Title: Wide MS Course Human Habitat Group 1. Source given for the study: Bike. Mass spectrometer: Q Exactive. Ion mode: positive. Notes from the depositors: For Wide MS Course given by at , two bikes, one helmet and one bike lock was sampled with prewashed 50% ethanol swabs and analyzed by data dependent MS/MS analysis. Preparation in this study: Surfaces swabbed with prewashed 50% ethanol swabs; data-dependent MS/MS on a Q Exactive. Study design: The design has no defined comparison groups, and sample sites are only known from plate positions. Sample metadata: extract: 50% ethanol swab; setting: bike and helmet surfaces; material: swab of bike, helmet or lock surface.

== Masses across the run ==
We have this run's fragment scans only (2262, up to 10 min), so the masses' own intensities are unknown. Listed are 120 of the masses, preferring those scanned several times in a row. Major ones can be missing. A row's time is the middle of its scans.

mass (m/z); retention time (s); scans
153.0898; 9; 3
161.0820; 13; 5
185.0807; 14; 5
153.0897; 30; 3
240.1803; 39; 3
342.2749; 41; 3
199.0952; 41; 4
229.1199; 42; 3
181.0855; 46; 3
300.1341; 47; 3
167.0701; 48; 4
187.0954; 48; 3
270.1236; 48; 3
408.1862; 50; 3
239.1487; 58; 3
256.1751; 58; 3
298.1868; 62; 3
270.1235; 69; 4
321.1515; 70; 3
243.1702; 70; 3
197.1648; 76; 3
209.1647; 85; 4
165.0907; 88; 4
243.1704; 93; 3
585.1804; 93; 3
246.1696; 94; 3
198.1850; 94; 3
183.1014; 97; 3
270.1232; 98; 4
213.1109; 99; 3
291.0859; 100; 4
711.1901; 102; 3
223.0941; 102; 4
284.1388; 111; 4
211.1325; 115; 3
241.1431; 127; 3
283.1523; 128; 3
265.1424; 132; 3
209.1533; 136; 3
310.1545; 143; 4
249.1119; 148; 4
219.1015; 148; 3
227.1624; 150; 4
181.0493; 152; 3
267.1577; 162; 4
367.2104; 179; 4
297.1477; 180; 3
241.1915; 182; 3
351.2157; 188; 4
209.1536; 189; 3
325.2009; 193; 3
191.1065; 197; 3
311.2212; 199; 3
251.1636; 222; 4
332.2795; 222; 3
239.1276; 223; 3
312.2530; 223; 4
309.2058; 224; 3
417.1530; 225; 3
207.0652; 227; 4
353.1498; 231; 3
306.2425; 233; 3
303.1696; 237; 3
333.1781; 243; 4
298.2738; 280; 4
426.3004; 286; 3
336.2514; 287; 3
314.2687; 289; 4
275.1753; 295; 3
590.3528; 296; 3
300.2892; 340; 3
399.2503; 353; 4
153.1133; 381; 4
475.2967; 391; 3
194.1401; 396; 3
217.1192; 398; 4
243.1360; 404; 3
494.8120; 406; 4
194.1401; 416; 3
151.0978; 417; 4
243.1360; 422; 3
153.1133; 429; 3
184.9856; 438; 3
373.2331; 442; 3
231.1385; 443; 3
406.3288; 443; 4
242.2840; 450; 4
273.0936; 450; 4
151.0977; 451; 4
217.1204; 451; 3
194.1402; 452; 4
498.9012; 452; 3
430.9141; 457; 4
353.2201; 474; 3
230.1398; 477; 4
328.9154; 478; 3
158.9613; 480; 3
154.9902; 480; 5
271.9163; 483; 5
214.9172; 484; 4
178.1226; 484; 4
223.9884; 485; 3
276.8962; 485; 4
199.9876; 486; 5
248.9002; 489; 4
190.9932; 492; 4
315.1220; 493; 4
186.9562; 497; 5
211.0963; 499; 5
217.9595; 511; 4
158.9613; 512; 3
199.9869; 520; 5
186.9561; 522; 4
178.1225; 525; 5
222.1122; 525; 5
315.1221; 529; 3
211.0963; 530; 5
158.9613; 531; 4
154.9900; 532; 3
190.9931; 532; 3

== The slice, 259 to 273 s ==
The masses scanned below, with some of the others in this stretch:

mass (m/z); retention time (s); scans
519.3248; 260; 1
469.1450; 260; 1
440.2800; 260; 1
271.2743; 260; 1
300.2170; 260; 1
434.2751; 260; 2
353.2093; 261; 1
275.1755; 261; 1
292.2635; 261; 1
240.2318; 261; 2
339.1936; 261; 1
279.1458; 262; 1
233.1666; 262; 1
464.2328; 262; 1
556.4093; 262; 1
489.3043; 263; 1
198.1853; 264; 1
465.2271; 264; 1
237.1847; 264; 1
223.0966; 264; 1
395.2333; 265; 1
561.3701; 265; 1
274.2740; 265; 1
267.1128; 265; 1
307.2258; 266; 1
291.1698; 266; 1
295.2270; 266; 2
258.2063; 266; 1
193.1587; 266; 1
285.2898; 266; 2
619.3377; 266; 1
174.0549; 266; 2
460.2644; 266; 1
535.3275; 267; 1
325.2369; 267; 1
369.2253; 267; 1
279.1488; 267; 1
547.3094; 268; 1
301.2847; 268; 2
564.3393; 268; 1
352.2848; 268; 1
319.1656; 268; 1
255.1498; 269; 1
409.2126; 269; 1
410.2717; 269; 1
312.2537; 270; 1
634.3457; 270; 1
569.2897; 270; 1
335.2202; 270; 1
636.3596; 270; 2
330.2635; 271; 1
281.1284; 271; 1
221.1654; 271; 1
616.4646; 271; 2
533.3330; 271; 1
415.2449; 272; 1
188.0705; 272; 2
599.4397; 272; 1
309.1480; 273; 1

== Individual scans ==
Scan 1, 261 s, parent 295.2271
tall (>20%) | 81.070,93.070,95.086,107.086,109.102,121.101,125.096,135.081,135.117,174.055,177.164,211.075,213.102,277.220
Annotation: C18H31O3+; most likely C18H30O3 as [M+H]+. No structure assigned. Estimated probability 0.93.
Annotated peaks: m/z 81.070 C6H9+; m/z 93.070 C7H9+; m/z 95.086 C7H11+; m/z 107.086 C8H11+; m/z 109.102 C8H13+; m/z 121.101 C9H13+; m/z 125.096 C8H13O+; m/z 135.081 C9H11O+; m/z 135.117 C10H15+; m/z 177.164 C13H21+

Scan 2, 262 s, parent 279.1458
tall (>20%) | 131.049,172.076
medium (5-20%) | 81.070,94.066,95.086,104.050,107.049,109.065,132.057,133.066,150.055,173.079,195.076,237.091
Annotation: Small ions: 109.065 C7H9O+, 107.049 C7H7O+, 104.050 C7H6N+, 95.086 C7H11+, 94.066 C6H8N+, 81.070 C6H9+.

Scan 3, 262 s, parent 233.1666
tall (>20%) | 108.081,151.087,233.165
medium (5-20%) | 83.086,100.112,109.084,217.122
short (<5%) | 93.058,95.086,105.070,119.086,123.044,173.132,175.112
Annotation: C14H21N2O+; most likely C14H20N2O as [M+H]+. No structure assigned. Estimated probability 0.88.
Annotated peaks: m/z 83.086 C6H11+; m/z 95.086 C7H11+; m/z 100.112 C6H14N+; m/z 105.070 C8H9+; m/z 108.081 C7H10N+; m/z 119.086 C9H11+; m/z 151.087 C8H11N2O+ loss of C6H10; m/z 173.132 C13H17+ loss of CH4N2O; m/z 175.112 C12H15O+ loss of C2H6N2; m/z 233.165 C14H21N2O+ precursor

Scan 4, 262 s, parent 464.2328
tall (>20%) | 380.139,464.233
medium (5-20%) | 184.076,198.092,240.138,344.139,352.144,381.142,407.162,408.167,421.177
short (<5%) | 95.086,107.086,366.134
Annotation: Small ions: 107.086 C8H11+, 95.086 C7H11+. Candidate ion formulas, none certain: C30H30N3O2+, score 0.40; C21H38NO8S+, score 0.08.

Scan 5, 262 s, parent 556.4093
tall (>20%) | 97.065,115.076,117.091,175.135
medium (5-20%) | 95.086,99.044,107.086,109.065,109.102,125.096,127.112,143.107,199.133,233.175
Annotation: Small ions: 143.107 C8H15O2+, 127.112 C8H15O+, 125.096 C8H13O+, 117.091 C6H13O2+, 115.076 C6H11O2+, 109.102 C8H13+, 109.065 C7H9O+, 107.086 C8H11+, 99.044 C5H7O2+, 97.065 C6H9O+, 95.086 C7H11+. Candidate ion formulas, none certain: C33H54N3O4+, score 0.09.

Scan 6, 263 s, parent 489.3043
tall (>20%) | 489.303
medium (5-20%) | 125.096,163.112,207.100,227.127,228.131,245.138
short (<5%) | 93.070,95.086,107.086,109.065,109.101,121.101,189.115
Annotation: Small ions: 163.112 C11H15O+, 125.096 C8H13O+, 121.101 C9H13+, 109.101 C8H13+, 109.065 C7H9O+, 107.086 C8H11+, 95.086 C7H11+, 93.070 C7H9+.

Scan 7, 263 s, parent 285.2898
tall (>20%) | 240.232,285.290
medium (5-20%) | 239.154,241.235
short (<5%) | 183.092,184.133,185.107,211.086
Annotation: [M+H]+ of C17H36N2O; a weak lead is N-[3-(Dimethylamino)propyl]dodecanamide, CCCCCCCCCCCC(=O)NCCCN(C)C or something close to it. A better scan would help confirm this. Estimated probability 0.58.
Annotated peaks: m/z 240.232 C15H30NO+ loss of C2H7N; m/z 285.290 C17H37N2O+ precursor

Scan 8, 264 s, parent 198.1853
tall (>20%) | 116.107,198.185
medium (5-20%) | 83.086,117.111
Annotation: C12H24NO+; most likely C12H23NO as [M+H]+. No structure assigned. Estimated probability 0.97.
Annotated peaks: m/z 83.086 C6H11+; m/z 116.107 C6H14NO+ loss of C6H10; m/z 198.185 C12H24NO+ precursor
Structure candidates for C12H23NO [M+H]+, most likely first: N-cyclohexylhexanamide, CCCCCC(=O)NC1CCCCC1 (25%); something else (75%)

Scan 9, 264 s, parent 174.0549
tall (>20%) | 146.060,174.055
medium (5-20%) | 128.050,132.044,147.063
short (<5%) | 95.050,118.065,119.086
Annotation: Ion formula C10H8NO2+; adduct and structure open. Estimated probability 1.00.
Annotated peaks: m/z 128.050 C9H6N+ loss of CH2O2; m/z 132.044 C8H6NO+ loss of C2H2O; m/z 146.060 C9H8NO+ loss of CO; m/z 174.055 C10H8NO2+ precursor

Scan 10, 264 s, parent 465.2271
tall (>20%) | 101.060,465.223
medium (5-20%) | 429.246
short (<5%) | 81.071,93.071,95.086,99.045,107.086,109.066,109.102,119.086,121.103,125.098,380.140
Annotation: Small ions: 119.086 C9H11+, 109.102 C8H13+, 107.086 C8H11+, 101.060 C5H9O2+, 99.045 C5H7O2+, 95.086 C7H11+.

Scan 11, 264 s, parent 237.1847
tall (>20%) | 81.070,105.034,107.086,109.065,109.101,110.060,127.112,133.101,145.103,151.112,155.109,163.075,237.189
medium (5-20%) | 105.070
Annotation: Ion formula C15H25O2+; adduct and structure open. Estimated probability 1.00.
Annotated peaks: m/z 81.070 C6H9+; m/z 105.034 C7H5O+; m/z 105.070 C8H9+; m/z 107.086 C8H11+; m/z 109.065 C7H9O+; m/z 109.101 C8H13+; m/z 127.112 C8H15O+; m/z 133.101 C10H13+; m/z 151.112 C10H15O+ loss of C5H10O

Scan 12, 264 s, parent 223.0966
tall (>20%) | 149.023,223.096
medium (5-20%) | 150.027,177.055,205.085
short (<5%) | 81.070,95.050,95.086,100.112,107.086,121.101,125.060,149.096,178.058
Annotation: Likely Diethyl phthalate, CCOC(=O)c1ccccc1C(=O)OCC (C12H14O4, [M+H]+). Estimated probability 0.81.
Annotated peaks: m/z 95.086 C7H11+; m/z 125.060 C7H9O2+ loss of C5H6O2; m/z 149.023 C8H5O3+ loss of C4H10O; m/z 177.055 C10H9O3+ loss of C2H6O; m/z 205.085 C12H13O3+ loss of H2O; m/z 223.096 C12H15O4+ precursor
Structure candidates for C12H14O4 [M+H]+, most likely first: Diethyl phthalate, CCOC(=O)c1ccccc1C(=O)OCC (81%); something else (19%)

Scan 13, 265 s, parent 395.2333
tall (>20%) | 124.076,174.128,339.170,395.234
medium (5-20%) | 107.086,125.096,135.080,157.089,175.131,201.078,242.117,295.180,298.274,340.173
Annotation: Best ion formula, uncertain: C24H31N2O3+. Estimated probability 0.61.
Annotated peaks: m/z 107.086 C8H11+; m/z 124.076 C7H10NO+; m/z 125.096 C8H13O+; m/z 135.080 C9H11O+; m/z 157.089 C11H11N+•; m/z 174.128 C12H16N+; m/z 201.078 C12H11NO2+•; m/z 242.117 C15H16NO2+; m/z 295.180 C19H23N2O+; m/z 339.170 C20H23N2O3+ loss of C4H8; m/z 395.234 C24H31N2O3+ precursor

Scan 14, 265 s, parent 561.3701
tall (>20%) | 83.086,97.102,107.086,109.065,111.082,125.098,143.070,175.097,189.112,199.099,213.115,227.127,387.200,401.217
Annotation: Small ions: 143.070 C7H11O3+, 109.065 C7H9O+, 107.086 C8H11+, 97.102 C7H13+, 83.086 C6H11+.

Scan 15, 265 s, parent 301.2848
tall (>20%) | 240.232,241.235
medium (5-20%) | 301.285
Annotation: Likely lauramidopropyl dimethylamine oxide, CCCCCCCCCCCC(=O)NCCC[N+](C)(C)[O-] or a close isomer (C17H36N2O2, [M+H]+). Estimated probability 0.76. Likely class: Fatty Acyls.
Annotated peaks: m/z 240.232 C15H30NO+ loss of C2H7NO; m/z 301.285 C17H37N2O2+ precursor

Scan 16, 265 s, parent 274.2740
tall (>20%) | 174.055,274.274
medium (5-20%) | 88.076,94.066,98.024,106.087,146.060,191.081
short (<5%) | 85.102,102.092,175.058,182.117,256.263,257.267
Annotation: Ion formula C16H36NO2+; adduct and structure open.

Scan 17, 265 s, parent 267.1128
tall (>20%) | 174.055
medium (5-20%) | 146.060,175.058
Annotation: C16H15N2O2+; most likely C16H14N2O2 as [M+H]+. No structure assigned. Estimated probability 0.99.
Annotated peaks: m/z 146.060 C9H8NO+; m/z 174.055 C10H8NO2+ loss of C6H7N
Structure candidates for C16H14N2O2 [M+H]+, most likely first: N,N'-diphenylbut-2-enediamide, O=C(C=CC(=O)Nc1ccccc1)Nc1ccccc1 (18%); O=C(O)C(Nc1ccccc1)c1c[nH]c2ccccc12 (in silico) (10%); something else (72%)

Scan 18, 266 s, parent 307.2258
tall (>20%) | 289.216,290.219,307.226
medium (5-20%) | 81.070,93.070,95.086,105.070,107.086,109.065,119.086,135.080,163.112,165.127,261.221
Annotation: Ion formula C19H31O3+; adduct and structure open. Estimated probability 1.00.
Annotated peaks: m/z 81.070 C6H9+; m/z 93.070 C7H9+; m/z 95.086 C7H11+; m/z 105.070 C8H9+; m/z 107.086 C8H11+; m/z 109.065 C7H9O+; m/z 119.086 C9H11+; m/z 135.080 C9H11O+; m/z 163.112 C11H15O+; m/z 165.127 C11H17O+; m/z 261.221 C18H29O+ loss of CH2O2; m/z 289.216 C19H29O2+ loss of H2O; m/z 307.226 C19H31O3+ precursor

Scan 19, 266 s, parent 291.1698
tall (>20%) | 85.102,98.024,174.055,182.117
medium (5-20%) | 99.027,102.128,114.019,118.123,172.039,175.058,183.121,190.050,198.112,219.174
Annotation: Best ion formula, uncertain: C16H23N2O3+. The call may need more than this one scan. Estimated probability 0.64.
Annotated peaks: m/z 85.102 C6H13+; m/z 98.024 C4H4NO2+; m/z 102.128 C6H16N+; m/z 114.019 C4H4NO3+; m/z 118.123 C6H16NO+; m/z 174.055 C10H8NO2+; m/z 182.117 C10H16NO2+; m/z 190.050 C10H8NO3+; m/z 198.112 C10H16NO3+ loss of C6H7N; m/z 219.174 C15H23O+ loss of CN2O2

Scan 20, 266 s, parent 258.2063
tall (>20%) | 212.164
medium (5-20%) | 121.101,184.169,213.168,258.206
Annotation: C14H28NO3+; most likely C14H27NO3 as [M+H]+. No structure assigned. Estimated probability 1.00. Likely class: Fatty Acyls.
Annotated peaks: m/z 121.101 C9H13+; m/z 184.169 C11H22NO+ loss of C3H6O2; m/z 212.164 C12H22NO2+ loss of C2H6O; m/z 258.206 C14H28NO3+ precursor
Structure candidates for C14H27NO3 [M+H]+, most likely first: CCOC(=O)CCCCCCCCC(=O)N(C)C (in silico) (17%); something else (83%)

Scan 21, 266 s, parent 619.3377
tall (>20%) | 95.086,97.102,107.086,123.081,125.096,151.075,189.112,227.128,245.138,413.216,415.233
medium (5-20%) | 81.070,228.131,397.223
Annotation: Small ions: 125.096 C8H13O+, 123.081 C8H11O+, 107.086 C8H11+, 97.102 C7H13+, 95.086 C7H11+, 81.070 C6H9+.

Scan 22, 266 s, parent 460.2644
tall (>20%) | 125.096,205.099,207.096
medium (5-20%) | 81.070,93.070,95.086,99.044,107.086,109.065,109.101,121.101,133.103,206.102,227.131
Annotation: Small ions: 125.096 C8H13O+, 121.101 C9H13+, 109.101 C8H13+, 109.065 C7H9O+, 107.086 C8H11+, 99.044 C5H7O2+, 95.086 C7H11+, 93.070 C7H9+, 81.070 C6H9+.

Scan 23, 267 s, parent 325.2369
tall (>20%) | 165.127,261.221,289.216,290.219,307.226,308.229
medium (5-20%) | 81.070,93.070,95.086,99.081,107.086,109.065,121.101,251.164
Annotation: C19H33O4+; most likely C19H32O4 as [M+H]+. No structure assigned. Estimated probability 0.93.
Annotated peaks: m/z 81.070 C6H9+; m/z 93.070 C7H9+; m/z 95.086 C7H11+; m/z 99.081 C6H11O+; m/z 107.086 C8H11+; m/z 109.065 C7H9O+; m/z 121.101 C9H13+; m/z 165.127 C11H17O+; m/z 251.164 C15H23O3+ loss of C4H10O; m/z 261.221 C18H29O+ loss of CH2O2 + H2O; m/z 289.216 C19H29O2+ loss of 2 H2O; m/z 307.226 C19H31O3+ loss of H2O

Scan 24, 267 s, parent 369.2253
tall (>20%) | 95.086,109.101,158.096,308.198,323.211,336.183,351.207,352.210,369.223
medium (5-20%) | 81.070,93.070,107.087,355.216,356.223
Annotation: Best ion formula, uncertain: C20H33O6+. A better scan would help confirm this. Some main peaks are unassigned, so the spectrum may be mixed.

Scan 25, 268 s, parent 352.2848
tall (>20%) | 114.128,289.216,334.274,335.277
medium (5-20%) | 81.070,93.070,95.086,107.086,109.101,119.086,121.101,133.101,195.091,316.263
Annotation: Ion formula C21H38NO3+; adduct and structure open. Estimated probability 1.00.
Annotated peaks: m/z 81.070 C6H9+; m/z 93.070 C7H9+; m/z 95.086 C7H11+; m/z 107.086 C8H11+; m/z 109.101 C8H13+; m/z 114.128 C7H16N+; m/z 119.086 C9H11+; m/z 121.101 C9H13+; m/z 133.101 C10H13+; m/z 289.216 C19H29O2+; m/z 316.263 C21H34NO+ loss of 2 H2O; m/z 334.274 C21H36NO2+ loss of H2O

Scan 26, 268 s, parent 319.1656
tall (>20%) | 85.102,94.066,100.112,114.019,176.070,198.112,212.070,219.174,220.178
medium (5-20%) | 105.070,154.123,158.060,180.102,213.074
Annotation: Best ion formula, uncertain: C17H23N2O4+. The call may need more than this one scan. Estimated probability 0.73.
Annotated peaks: m/z 85.102 C6H13+; m/z 94.066 C6H8N+; m/z 100.112 C6H14N+; m/z 105.070 C8H9+; m/z 114.019 C4H4NO3+; m/z 154.123 C9H16NO+; m/z 158.060 C10H8NO+; m/z 176.070 C10H10NO2+; m/z 180.102 C10H14NO2+; m/z 198.112 C10H16NO3+; m/z 219.174 C15H23O+ loss of C2N2O3

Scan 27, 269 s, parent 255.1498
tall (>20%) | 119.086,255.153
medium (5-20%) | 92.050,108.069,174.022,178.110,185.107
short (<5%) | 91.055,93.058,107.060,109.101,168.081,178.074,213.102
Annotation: Mass differences fit C3H6 to 213.102. Small ions: 119.086 C9H11+, 109.101 C8H13+, 107.060 C6H7N2+, 92.050 C6H6N+, 91.055 C7H7+. Commonly read as 91.055 (benzyl or tropylium), though other structures fit. Candidate ion formulas, none certain: C16H19N2O+, score 0.48.

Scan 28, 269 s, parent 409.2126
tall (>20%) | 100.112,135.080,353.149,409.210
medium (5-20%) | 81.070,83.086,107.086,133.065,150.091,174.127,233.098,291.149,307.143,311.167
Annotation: Mass differences fit C4H8 to 353.149. Small ions: 174.127 C12H16N+, 135.080 C9H11O+, 107.086 C8H11+, 100.112 C6H14N+, 83.086 C6H11+, 81.070 C6H9+. Candidate ion formulas, none certain: C24H29N2O4+, score 0.33.

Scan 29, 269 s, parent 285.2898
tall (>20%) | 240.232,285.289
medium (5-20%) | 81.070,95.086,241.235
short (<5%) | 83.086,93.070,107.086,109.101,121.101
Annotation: Likely N-[3-(Dimethylamino)propyl]dodecanamide, CCCCCCCCCCCC(=O)NCCCN(C)C or a close isomer (C17H36N2O, [M+H]+). Estimated probability 0.85. Likely class: Fatty Acyls.
Annotated peaks: m/z 81.070 C6H9+; m/z 93.070 C7H9+; m/z 95.086 C7H11+; m/z 109.101 C8H13+; m/z 240.232 C15H30NO+ loss of C2H7N; m/z 285.289 C17H37N2O+ precursor

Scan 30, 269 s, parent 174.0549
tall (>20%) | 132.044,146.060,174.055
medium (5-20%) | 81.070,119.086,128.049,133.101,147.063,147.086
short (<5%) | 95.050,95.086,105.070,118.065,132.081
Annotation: C10H8NO2+; most likely C10H7NO2 as [M+H]+. No structure assigned. Estimated probability 0.74.
Annotated peaks: m/z 118.065 C8H8N+ loss of C2O2; m/z 128.049 C9H6N+ loss of CH2O2; m/z 132.044 C8H6NO+ loss of C2H2O; m/z 146.060 C9H8NO+ loss of CO; m/z 174.055 C10H8NO2+ precursor
Structure candidates for C10H7NO2 [M+H]+, most likely first: N-Phenylmaleimide, O=C1C=CC(=O)N1c1ccccc1 (10%); something else (90%)

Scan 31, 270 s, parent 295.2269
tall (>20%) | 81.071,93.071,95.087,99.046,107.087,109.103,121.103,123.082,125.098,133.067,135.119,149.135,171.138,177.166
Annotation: Ion formula C18H31O3+; adduct and structure open. A better scan would help confirm this. Some main peaks are unassigned, so the spectrum may be mixed.

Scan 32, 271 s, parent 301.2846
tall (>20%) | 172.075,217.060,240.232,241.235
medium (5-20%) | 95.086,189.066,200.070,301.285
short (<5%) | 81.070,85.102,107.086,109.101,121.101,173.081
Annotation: C17H37N2O2+; most likely C17H36N2O2 as [M+H]+. No structure assigned. Estimated probability 0.83.
Annotated peaks: m/z 81.070 C6H9+; m/z 85.102 C6H13+; m/z 95.086 C7H11+; m/z 109.101 C8H13+; m/z 240.232 C15H30NO+ loss of C2H7NO; m/z 301.285 C17H37N2O2+ precursor

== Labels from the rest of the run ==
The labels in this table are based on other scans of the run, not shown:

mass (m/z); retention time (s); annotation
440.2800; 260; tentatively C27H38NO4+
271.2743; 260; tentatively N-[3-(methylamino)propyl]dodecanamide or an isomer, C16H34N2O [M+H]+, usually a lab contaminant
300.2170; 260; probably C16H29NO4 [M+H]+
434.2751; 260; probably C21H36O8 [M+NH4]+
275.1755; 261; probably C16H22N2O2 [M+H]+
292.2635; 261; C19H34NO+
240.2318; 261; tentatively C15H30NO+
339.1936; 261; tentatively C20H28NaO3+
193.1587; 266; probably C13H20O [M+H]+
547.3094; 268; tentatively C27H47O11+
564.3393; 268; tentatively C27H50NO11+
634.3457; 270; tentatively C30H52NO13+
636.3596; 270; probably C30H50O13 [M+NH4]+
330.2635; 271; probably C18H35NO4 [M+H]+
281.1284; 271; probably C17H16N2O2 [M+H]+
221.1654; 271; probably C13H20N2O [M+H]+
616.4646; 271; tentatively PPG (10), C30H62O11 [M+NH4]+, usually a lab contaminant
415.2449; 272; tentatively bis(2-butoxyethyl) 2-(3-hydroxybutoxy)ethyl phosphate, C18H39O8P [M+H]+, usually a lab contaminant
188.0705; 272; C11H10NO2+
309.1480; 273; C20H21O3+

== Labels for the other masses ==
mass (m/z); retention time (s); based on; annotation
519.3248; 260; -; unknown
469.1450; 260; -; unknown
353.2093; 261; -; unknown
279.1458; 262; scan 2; unknown
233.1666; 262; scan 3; probably C14H20N2O [M+H]+
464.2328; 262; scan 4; unknown
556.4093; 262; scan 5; unknown
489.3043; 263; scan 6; unknown
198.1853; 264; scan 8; probably C12H23NO [M+H]+
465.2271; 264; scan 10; unknown
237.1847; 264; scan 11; C15H25O2+
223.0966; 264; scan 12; likely Diethyl phthalate, C12H14O4 [M+H]+, usually a lab contaminant
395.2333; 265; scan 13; tentatively C24H31N2O3+
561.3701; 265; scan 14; unknown
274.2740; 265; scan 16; probably C16H36NO2+
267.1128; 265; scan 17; probably C16H14N2O2 [M+H]+
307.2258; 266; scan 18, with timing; probably [M+H-H2O]+ of the molecule that gives 325.2369 (C19H32O4)
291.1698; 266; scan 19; tentatively C16H23N2O3+
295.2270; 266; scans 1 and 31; probably C18H30O3 [M+H]+
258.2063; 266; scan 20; probably C14H27NO3 [M+H]+
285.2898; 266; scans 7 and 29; likely N-[3-(Dimethylamino)propyl]dodecanamide or an isomer, C17H36N2O [M+H]+, usually a lab contaminant
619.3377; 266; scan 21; unknown
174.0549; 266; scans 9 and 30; probably C10H7NO2 [M+H]+
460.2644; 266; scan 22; unknown
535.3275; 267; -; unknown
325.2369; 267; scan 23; probably C19H32O4 [M+H]+
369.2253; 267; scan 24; tentatively C20H33O6+ (the spectrum may be mixed)
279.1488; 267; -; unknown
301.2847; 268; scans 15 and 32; likely lauramidopropyl dimethylamine oxide or an isomer, C17H36N2O2 [M+H]+, usually a lab contaminant
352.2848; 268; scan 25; C21H38NO3+
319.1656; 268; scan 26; tentatively C17H23N2O4+
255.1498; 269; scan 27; unknown
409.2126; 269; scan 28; unknown
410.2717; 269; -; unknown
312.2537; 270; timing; probably [M+NH4]+ of the molecule that gives 295.2270 (C18H30O3)
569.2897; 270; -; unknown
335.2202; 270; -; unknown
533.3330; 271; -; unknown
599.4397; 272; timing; probably [M+H]+ of the molecule that gives 616.4646 (tentatively PPG (10)), usually a lab contaminant

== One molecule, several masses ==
- At 266 s, 2 masses probably come from one molecule, C18H30O3: 295.2270 [M+H]+ and 312.2537 [M+NH4]+.
- At 267 s, 2 masses probably come from one molecule, C19H32O4: 325.2369 [M+H]+ and 307.2258 [M+H-H2O]+.
- At 271 s, 2 masses probably come from one molecule, tentatively PPG (10) (C30H62O11), usually a lab contaminant: 616.4646 [M+NH4]+ and 599.4397 [M+H]+.